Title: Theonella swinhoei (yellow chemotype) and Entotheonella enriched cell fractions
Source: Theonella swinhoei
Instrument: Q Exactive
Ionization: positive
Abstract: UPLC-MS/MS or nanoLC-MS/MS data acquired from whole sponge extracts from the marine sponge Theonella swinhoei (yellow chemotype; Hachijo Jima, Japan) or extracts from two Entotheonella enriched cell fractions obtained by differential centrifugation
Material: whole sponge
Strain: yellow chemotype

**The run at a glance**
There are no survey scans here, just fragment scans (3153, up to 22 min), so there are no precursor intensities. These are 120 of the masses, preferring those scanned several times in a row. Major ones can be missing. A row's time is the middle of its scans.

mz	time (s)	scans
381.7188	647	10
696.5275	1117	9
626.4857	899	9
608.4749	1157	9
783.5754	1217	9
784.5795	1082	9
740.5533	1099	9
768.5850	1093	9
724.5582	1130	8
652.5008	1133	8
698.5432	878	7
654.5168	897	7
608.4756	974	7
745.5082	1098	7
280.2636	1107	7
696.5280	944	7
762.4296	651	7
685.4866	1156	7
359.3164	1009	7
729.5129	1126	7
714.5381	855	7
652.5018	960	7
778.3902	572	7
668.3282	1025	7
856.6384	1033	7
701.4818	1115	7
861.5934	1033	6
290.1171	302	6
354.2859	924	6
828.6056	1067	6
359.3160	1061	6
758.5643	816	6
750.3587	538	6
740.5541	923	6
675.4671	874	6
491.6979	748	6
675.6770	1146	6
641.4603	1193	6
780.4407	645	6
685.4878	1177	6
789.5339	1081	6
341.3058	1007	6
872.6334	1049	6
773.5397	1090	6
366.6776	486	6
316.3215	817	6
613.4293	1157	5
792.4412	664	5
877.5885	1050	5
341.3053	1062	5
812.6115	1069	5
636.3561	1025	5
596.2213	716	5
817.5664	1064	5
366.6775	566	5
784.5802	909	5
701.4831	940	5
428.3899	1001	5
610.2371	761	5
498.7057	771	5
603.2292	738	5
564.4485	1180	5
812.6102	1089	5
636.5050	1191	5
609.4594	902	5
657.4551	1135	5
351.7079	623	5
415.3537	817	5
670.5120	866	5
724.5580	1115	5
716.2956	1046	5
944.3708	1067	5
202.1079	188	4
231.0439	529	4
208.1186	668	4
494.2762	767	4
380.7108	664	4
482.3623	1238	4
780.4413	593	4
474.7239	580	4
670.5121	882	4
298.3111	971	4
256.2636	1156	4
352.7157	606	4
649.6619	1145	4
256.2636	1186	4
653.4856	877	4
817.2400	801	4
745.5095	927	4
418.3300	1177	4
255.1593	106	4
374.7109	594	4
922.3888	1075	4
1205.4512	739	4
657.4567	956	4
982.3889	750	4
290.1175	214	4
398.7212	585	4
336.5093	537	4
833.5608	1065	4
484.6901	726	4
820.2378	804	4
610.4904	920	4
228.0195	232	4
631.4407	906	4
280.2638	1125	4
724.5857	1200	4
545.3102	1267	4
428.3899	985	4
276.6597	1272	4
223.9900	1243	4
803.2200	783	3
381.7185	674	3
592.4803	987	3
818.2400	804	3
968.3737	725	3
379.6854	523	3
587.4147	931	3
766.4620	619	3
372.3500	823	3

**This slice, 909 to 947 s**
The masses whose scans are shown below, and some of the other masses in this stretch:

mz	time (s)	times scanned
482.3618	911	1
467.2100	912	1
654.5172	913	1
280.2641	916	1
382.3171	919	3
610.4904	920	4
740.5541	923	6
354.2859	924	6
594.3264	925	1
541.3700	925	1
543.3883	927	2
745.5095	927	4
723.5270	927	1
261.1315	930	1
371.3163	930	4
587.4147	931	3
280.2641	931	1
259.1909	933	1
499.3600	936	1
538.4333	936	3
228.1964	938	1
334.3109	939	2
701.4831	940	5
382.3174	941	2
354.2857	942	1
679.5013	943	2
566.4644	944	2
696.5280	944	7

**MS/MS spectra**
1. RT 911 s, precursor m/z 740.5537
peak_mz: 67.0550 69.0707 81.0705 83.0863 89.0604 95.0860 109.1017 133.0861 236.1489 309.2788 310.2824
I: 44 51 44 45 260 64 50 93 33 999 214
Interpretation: Ion C38H78NO12+, likely [M+NH4]+ of C38H74O12; structure open.
Possible structures for C38H74O12 [M+NH4]+ (probability):
  CCCCCCCCC=CCCCCCCCC(=O)OCCOCCOCCOCCOCCOCCOCCOCCOCCOCCO (in silico), p=0.22
  other, p=0.78
Fragment ions:
  m/z 67.0550 C5H7+
  m/z 69.0707 C5H9+
  m/z 81.0705 C6H9+
  m/z 83.0863 C6H11+
  m/z 89.0604 C4H9O2+
  m/z 95.0860 C7H11+
  m/z 109.1017 C8H13+
  m/z 133.0861 C6H13O3+
  m/z 309.2788 C20H37O2+

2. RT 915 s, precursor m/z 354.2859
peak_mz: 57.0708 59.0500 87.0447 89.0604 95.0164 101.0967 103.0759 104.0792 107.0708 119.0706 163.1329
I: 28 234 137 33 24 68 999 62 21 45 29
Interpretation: Ion C17H40NO6+, likely [M+NH4]+ of C17H36O6; structure open. Class: Organooxygen compounds.
Possible structures for C17H36O6 [M+NH4]+ (probability):
  CCCCOCCOCCOCOCCOCCOCCCC, p=0.42
  other, p=0.58
Fragment ions:
  m/z 59.0500 C3H7O+
  m/z 87.0447 C4H7O2+
  m/z 101.0967 C6H13O+
  m/z 103.0759 C5H11O2+
  m/z 119.0706 C5H11O3+

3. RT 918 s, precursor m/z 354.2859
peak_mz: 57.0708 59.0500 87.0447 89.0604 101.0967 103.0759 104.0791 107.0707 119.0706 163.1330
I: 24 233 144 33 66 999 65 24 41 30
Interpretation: Ion C17H40NO6+, likely [M+NH4]+ of C17H36O6; structure open.
Possible structures for C17H36O6 [M+NH4]+ (probability):
  CCCCOCCOCCOCOCCOCCOCCCC, p=0.42
  other, p=0.58
Fragment ions:
  m/z 59.0500 C3H7O+
  m/z 87.0447 C4H7O2+
  m/z 101.0967 C6H13O+
  m/z 103.0759 C5H11O2+
  m/z 119.0706 C5H11O3+

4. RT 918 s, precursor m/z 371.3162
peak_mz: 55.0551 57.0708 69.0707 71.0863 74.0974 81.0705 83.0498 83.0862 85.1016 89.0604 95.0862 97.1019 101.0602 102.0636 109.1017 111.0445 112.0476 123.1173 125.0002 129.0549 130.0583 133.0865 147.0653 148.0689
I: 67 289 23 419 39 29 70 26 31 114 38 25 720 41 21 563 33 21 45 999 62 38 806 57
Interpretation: [M+H]+ of Di(2-ethylhexyl) adipate (C22H42O4); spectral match. CCCCC(CC)COC(=O)CCCCC(=O)OCC(CC)CCCC.
Fragment ions:
  m/z 55.0551 C4H7+
  m/z 57.0708 C4H9+
  m/z 71.0863 C5H11+
  m/z 83.0498 C5H7O+
  m/z 101.0602 C5H9O2+
  m/z 111.0445 C6H7O2+
  m/z 129.0549 C6H9O3+
  m/z 147.0653 C6H11O4+

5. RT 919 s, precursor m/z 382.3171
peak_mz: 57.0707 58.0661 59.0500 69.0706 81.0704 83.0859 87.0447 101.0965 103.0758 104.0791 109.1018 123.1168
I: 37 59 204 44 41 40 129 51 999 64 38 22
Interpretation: Tentative composition C19H44NO6+.
Possible structures for C19H40O6 [M+NH4]+ (probability):
  CCCCCCCCOCCOCCOCCOCCOCCOC, p=0.40
  other, p=0.60
Fragment ions:
  m/z 59.0500 C3H7O+
  m/z 69.0706 C5H9+
  m/z 81.0704 C6H9+
  m/z 87.0447 C4H7O2+
  m/z 101.0965 C6H13O+
  m/z 103.0758 C5H11O2+

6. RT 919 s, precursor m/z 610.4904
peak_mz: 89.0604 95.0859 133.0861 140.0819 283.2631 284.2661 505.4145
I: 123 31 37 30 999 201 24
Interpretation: Tentative formulas, best first: C32H68NO9+ 0.65. If right, neutral C32H64O9, [M+NH4]+. Low-mass fragments fit 89.0604 C4H9O2+.

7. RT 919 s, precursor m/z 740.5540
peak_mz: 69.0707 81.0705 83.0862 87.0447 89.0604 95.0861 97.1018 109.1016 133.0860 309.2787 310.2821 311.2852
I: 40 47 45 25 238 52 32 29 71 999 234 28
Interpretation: Ion C38H78NO12+, likely [M+NH4]+ of C38H74O12; structure open.
Possible structures for C38H74O12 [M+NH4]+ (probability):
  CCCCCCCCC=CCCCCCCCC(=O)OCCOCCOCCOCCOCCOCCOCCOCCOCCOCCO (in silico), p=0.22
  other, p=0.78
Fragment ions:
  m/z 81.0705 C6H9+
  m/z 83.0862 C6H11+
  m/z 89.0604 C4H9O2+
  m/z 95.0861 C7H11+
  m/z 133.0860 C6H13O3+
  m/z 309.2787 C20H37O2+

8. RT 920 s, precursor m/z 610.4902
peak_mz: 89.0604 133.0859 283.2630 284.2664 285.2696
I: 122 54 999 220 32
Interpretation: Tentative formulas, best first: C32H68NO9+ 0.49. Low-mass fragments fit 89.0604 C4H9O2+.

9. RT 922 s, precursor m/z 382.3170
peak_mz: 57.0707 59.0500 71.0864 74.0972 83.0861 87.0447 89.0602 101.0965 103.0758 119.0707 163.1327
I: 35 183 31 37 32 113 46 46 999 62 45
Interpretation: Tentative composition C19H44NO6+.
Possible structures for C19H40O6 [M+NH4]+ (probability):
  CCCCCCCCOCCOCCOCCOCCOCCOC, p=0.40
  other, p=0.60
Fragment ions:
  m/z 59.0500 C3H7O+
  m/z 87.0447 C4H7O2+
  m/z 89.0602 C4H9O2+
  m/z 101.0965 C6H13O+
  m/z 103.0758 C5H11O2+
  m/z 119.0707 C5H11O3+
  m/z 163.1327 C8H19O3+

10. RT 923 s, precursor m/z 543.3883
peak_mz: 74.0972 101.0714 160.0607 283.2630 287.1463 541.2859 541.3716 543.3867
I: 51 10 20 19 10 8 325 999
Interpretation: The ion is C28H56NaO8+. This ion alone may not settle the call.

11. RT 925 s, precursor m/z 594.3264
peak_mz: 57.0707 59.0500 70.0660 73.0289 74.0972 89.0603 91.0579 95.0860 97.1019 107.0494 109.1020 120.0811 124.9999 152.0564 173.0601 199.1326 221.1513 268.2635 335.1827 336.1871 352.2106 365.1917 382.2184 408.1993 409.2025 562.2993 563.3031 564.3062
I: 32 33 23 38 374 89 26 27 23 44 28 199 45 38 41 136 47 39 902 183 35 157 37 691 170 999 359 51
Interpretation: Ion C29H49NNaO10+, likely [M+Na]+ of C29H49NO10; structure open.
Possible structures for C29H49NO10 [M+Na]+ (probability):
  C=C1CC(OC)(C(O)C(=O)NC2OCOC3C2OC(CC(O)CCCC=CCO)C(C)(C)C3OC)OC(C)C1C (in silico), p=0.13
  C=C1CC(OC)(C(O)C(=O)NC(OC)C2CC(O)C(C)(C)C(CC(COC(=O)C(C)=CC)OC)O2)OC(C)C1C (in silico), p=0.05
  other, p=0.82
Fragment ions:
  m/z 74.0972 C4H12N+
  m/z 89.0603 C4H9O2+
  m/z 107.0494 C7H7O+
  m/z 120.0811 C8H10N+
  m/z 173.0601 C11H9O2+
  m/z 199.1326 C11H19O3+
  m/z 221.1513 C12H22NaO2+
  m/z 335.1827 C17H28NaO5+
  m/z 408.1993 C19H31NNaO7+
  m/z 562.2993 C28H45NNaO9+

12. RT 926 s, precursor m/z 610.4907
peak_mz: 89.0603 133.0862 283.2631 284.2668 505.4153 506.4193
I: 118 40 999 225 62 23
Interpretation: Tentative formulas, best first: C32H68NO9+ 0.42. Low-mass fragments fit 89.0603 C4H9O2+.

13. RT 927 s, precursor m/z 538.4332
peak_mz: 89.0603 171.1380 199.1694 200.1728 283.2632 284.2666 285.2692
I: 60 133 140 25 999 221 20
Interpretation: [M+NH4]+ of C28H56O8; probably CCCCCCCCCCCCCCCC(=O)OCCOCCOCCOCCOCCOCCO or a near isomer.
Fragment ions:
  m/z 171.1380 C10H19O2+
  m/z 199.1694 C12H23O2+
  m/z 283.2632 C18H35O2+

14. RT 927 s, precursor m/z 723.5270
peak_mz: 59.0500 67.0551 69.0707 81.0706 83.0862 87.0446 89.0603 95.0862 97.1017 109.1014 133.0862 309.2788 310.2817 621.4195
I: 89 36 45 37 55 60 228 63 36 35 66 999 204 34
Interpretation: This mass peaks at the same time as that of scan 1, and the two masses fit one molecule, C38H74O12, as [M+NH4]+ there and [M+H]+ here. That would make the ion C38H75O12+.
Possible structures for C38H74O12 [M+H]+ (probability):
  CCCCCCCCC=CCCCCCCCC(=O)OCCOCCOCCOCCOCCOCCOCCOCCOCCOCCO (in silico), p=0.19
  other, p=0.81
Fragment ions:
  m/z 59.0500 C3H7O+
  m/z 69.0707 C5H9+
  m/z 83.0862 C6H11+
  m/z 87.0446 C4H7O2+
  m/z 89.0603 C4H9O2+
  m/z 95.0862 C7H11+
  m/z 133.0862 C6H13O3+
  m/z 309.2788 C20H37O2+

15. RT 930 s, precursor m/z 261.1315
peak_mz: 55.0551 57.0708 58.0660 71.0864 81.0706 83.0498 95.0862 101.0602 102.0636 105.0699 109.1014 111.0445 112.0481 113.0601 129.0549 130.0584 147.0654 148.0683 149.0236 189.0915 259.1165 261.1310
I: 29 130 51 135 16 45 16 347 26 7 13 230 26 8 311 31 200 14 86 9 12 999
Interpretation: Low-mass fragments fit 83.0498 C5H7O+, 71.0864 C5H11+, 58.0660 C3H8N+, 55.0551 C4H7+.

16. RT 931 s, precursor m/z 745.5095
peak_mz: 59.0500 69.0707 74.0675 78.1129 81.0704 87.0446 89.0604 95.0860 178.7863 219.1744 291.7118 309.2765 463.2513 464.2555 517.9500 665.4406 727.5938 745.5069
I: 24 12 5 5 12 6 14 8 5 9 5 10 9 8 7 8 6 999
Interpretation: This mass peaks at the same time as that of scan 1, and together they fit one molecule, C38H74O12, as [M+NH4]+ there and [M+Na]+ here. That would make the ion C38H74NaO12+.
Fragment ions:
  m/z 59.0500 C3H7O+
  m/z 69.0707 C5H9+
  m/z 81.0704 C6H9+
  m/z 87.0446 C4H7O2+
  m/z 89.0604 C4H9O2+
  m/z 95.0860 C7H11+
  m/z 219.1744 C15H23O+
  m/z 309.2765 C18H38NaO2+
  m/z 463.2513 C20H40NaO10+
  m/z 745.5069 C38H74NaO12+ (precursor)

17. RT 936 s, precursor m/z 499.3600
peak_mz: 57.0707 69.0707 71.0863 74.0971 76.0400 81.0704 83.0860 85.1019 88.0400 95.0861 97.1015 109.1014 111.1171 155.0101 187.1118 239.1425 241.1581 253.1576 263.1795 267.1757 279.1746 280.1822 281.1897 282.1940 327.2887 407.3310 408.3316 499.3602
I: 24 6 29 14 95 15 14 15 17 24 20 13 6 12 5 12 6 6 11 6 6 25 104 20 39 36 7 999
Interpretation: Low-mass fragments fit 111.1171 C8H15+, 109.1014 C8H13+, 97.1015 C7H13+, 95.0861 C7H11+, 88.0400 C3H6NO2+, 85.1019 C6H13+, 83.0860 C6H11+, 81.0704 C6H9+, 76.0400 C2H6NO2+, 74.0971 C4H12N+, 71.0863 C5H11+, 69.0707 C5H9+, 57.0707 C4H9+.

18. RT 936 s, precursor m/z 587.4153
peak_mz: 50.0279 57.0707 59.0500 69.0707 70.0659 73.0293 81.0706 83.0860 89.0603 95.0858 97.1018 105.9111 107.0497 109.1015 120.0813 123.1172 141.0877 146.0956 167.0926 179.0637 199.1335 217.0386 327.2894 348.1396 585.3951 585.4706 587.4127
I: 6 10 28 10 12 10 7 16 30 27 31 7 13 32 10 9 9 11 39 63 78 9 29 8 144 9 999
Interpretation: Low-mass fragments fit 123.1172 C9H15+, 120.0813 C8H10N+, 109.1015 C8H13+, 107.0497 C7H7O+, 97.1018 C7H13+, 95.0858 C7H11+, 89.0603 C4H9O2+, 83.0860 C6H11+, 73.0293 C3H5O2+, 70.0659 C4H8N+, 69.0707 C5H9+, 59.0500 C3H7O+, 57.0707 C4H9+. Commonly read as 89.0603 (polyethylene glycol unit), though other structures fit.

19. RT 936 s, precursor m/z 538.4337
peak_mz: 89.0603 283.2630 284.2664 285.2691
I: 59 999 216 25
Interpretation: [M+NH4]+ of C28H56O8; probably CCCCCCCCCCCCCCCC(=O)OCCOCCOCCOCCOCCOCCO or a near isomer. Class: Fatty Acyls.
Fragment ions:
  m/z 283.2630 C18H35O2+

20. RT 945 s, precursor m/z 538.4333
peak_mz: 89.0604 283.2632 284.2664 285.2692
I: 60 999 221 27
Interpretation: [M+NH4]+ of C28H56O8; probably CCCCCCCCCCCCCCCC(=O)OCCOCCOCCOCCOCCOCCO or a near isomer. Class: Fatty Acyls.
Fragment ions:
  m/z 283.2632 C18H35O2+

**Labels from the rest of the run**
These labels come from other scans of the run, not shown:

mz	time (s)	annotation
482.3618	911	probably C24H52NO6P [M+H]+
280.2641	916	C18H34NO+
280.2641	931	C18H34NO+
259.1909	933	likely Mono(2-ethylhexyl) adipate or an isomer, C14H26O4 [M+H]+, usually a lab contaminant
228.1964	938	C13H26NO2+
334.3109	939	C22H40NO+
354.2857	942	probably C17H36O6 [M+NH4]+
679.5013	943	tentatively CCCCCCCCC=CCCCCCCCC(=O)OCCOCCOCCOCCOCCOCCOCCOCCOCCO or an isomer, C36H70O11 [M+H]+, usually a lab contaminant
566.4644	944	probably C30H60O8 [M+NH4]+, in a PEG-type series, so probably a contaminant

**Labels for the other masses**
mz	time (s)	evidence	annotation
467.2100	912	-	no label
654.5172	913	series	likely an ethoxylated polymer, in a series 44.026 Da apart in neutral mass
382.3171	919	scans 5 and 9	tentatively C19H44NO6+
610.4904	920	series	likely an ethoxylated polymer, in a series 44.026 Da apart in neutral mass
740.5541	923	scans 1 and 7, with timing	probably [M+NH4]+ of the molecule that gives 723.5270 (C38H74O12)
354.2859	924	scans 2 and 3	probably C17H36O6 [M+NH4]+
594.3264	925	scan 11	probably C29H49NO10 [M+Na]+
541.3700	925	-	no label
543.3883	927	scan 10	probably C28H56NaO8+, in a PEG-type series, so probably a contaminant
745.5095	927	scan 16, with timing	probably [M+Na]+ of the molecule that gives 723.5270 (C38H74O12)
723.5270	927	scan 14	probably C38H74O12 [M+H]+
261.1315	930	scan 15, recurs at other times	no label (perhaps background, or a peak's tail)
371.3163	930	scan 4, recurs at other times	putatively Di(2-ethylhexyl) adipate, C22H42O4 [M+H]+, usually a lab contaminant (perhaps background, or a peak's tail)
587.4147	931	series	likely an ethoxylated polymer, in a series 44.026 Da apart in neutral mass
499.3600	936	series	likely an ethoxylated polymer, in a series 44.026 Da apart in neutral mass
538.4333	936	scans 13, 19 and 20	likely CCCCCCCCCCCCCCCC(=O)OCCOCCOCCOCCOCCOCCO or an isomer, C28H56O8 [M+NH4]+, usually a lab contaminant
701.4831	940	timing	probably [M+Na]+ of the molecule that gives 679.5013 (C36H70O11), usually a lab contaminant
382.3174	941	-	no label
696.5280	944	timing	probably [M+NH4]+ of the molecule that gives 679.5013 (C36H70O11), usually a lab contaminant

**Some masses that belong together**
- At 927 s, 3 masses probably come from one molecule, C38H74O12: 723.5270 [M+H]+, 745.5095 [M+Na]+ and 740.5541 [M+NH4]+.
- At 943 s, 3 masses probably come from one molecule, tentatively CCCCCCCCC=CCCCCCCCC(=O)OCCOCCOCCOCCOCCOCCOCCOCCOCCO or an isomer (C36H70O11), usually a lab contaminant: 679.5013 [M+H]+, 701.4831 [M+Na]+ and 696.5280 [M+NH4]+.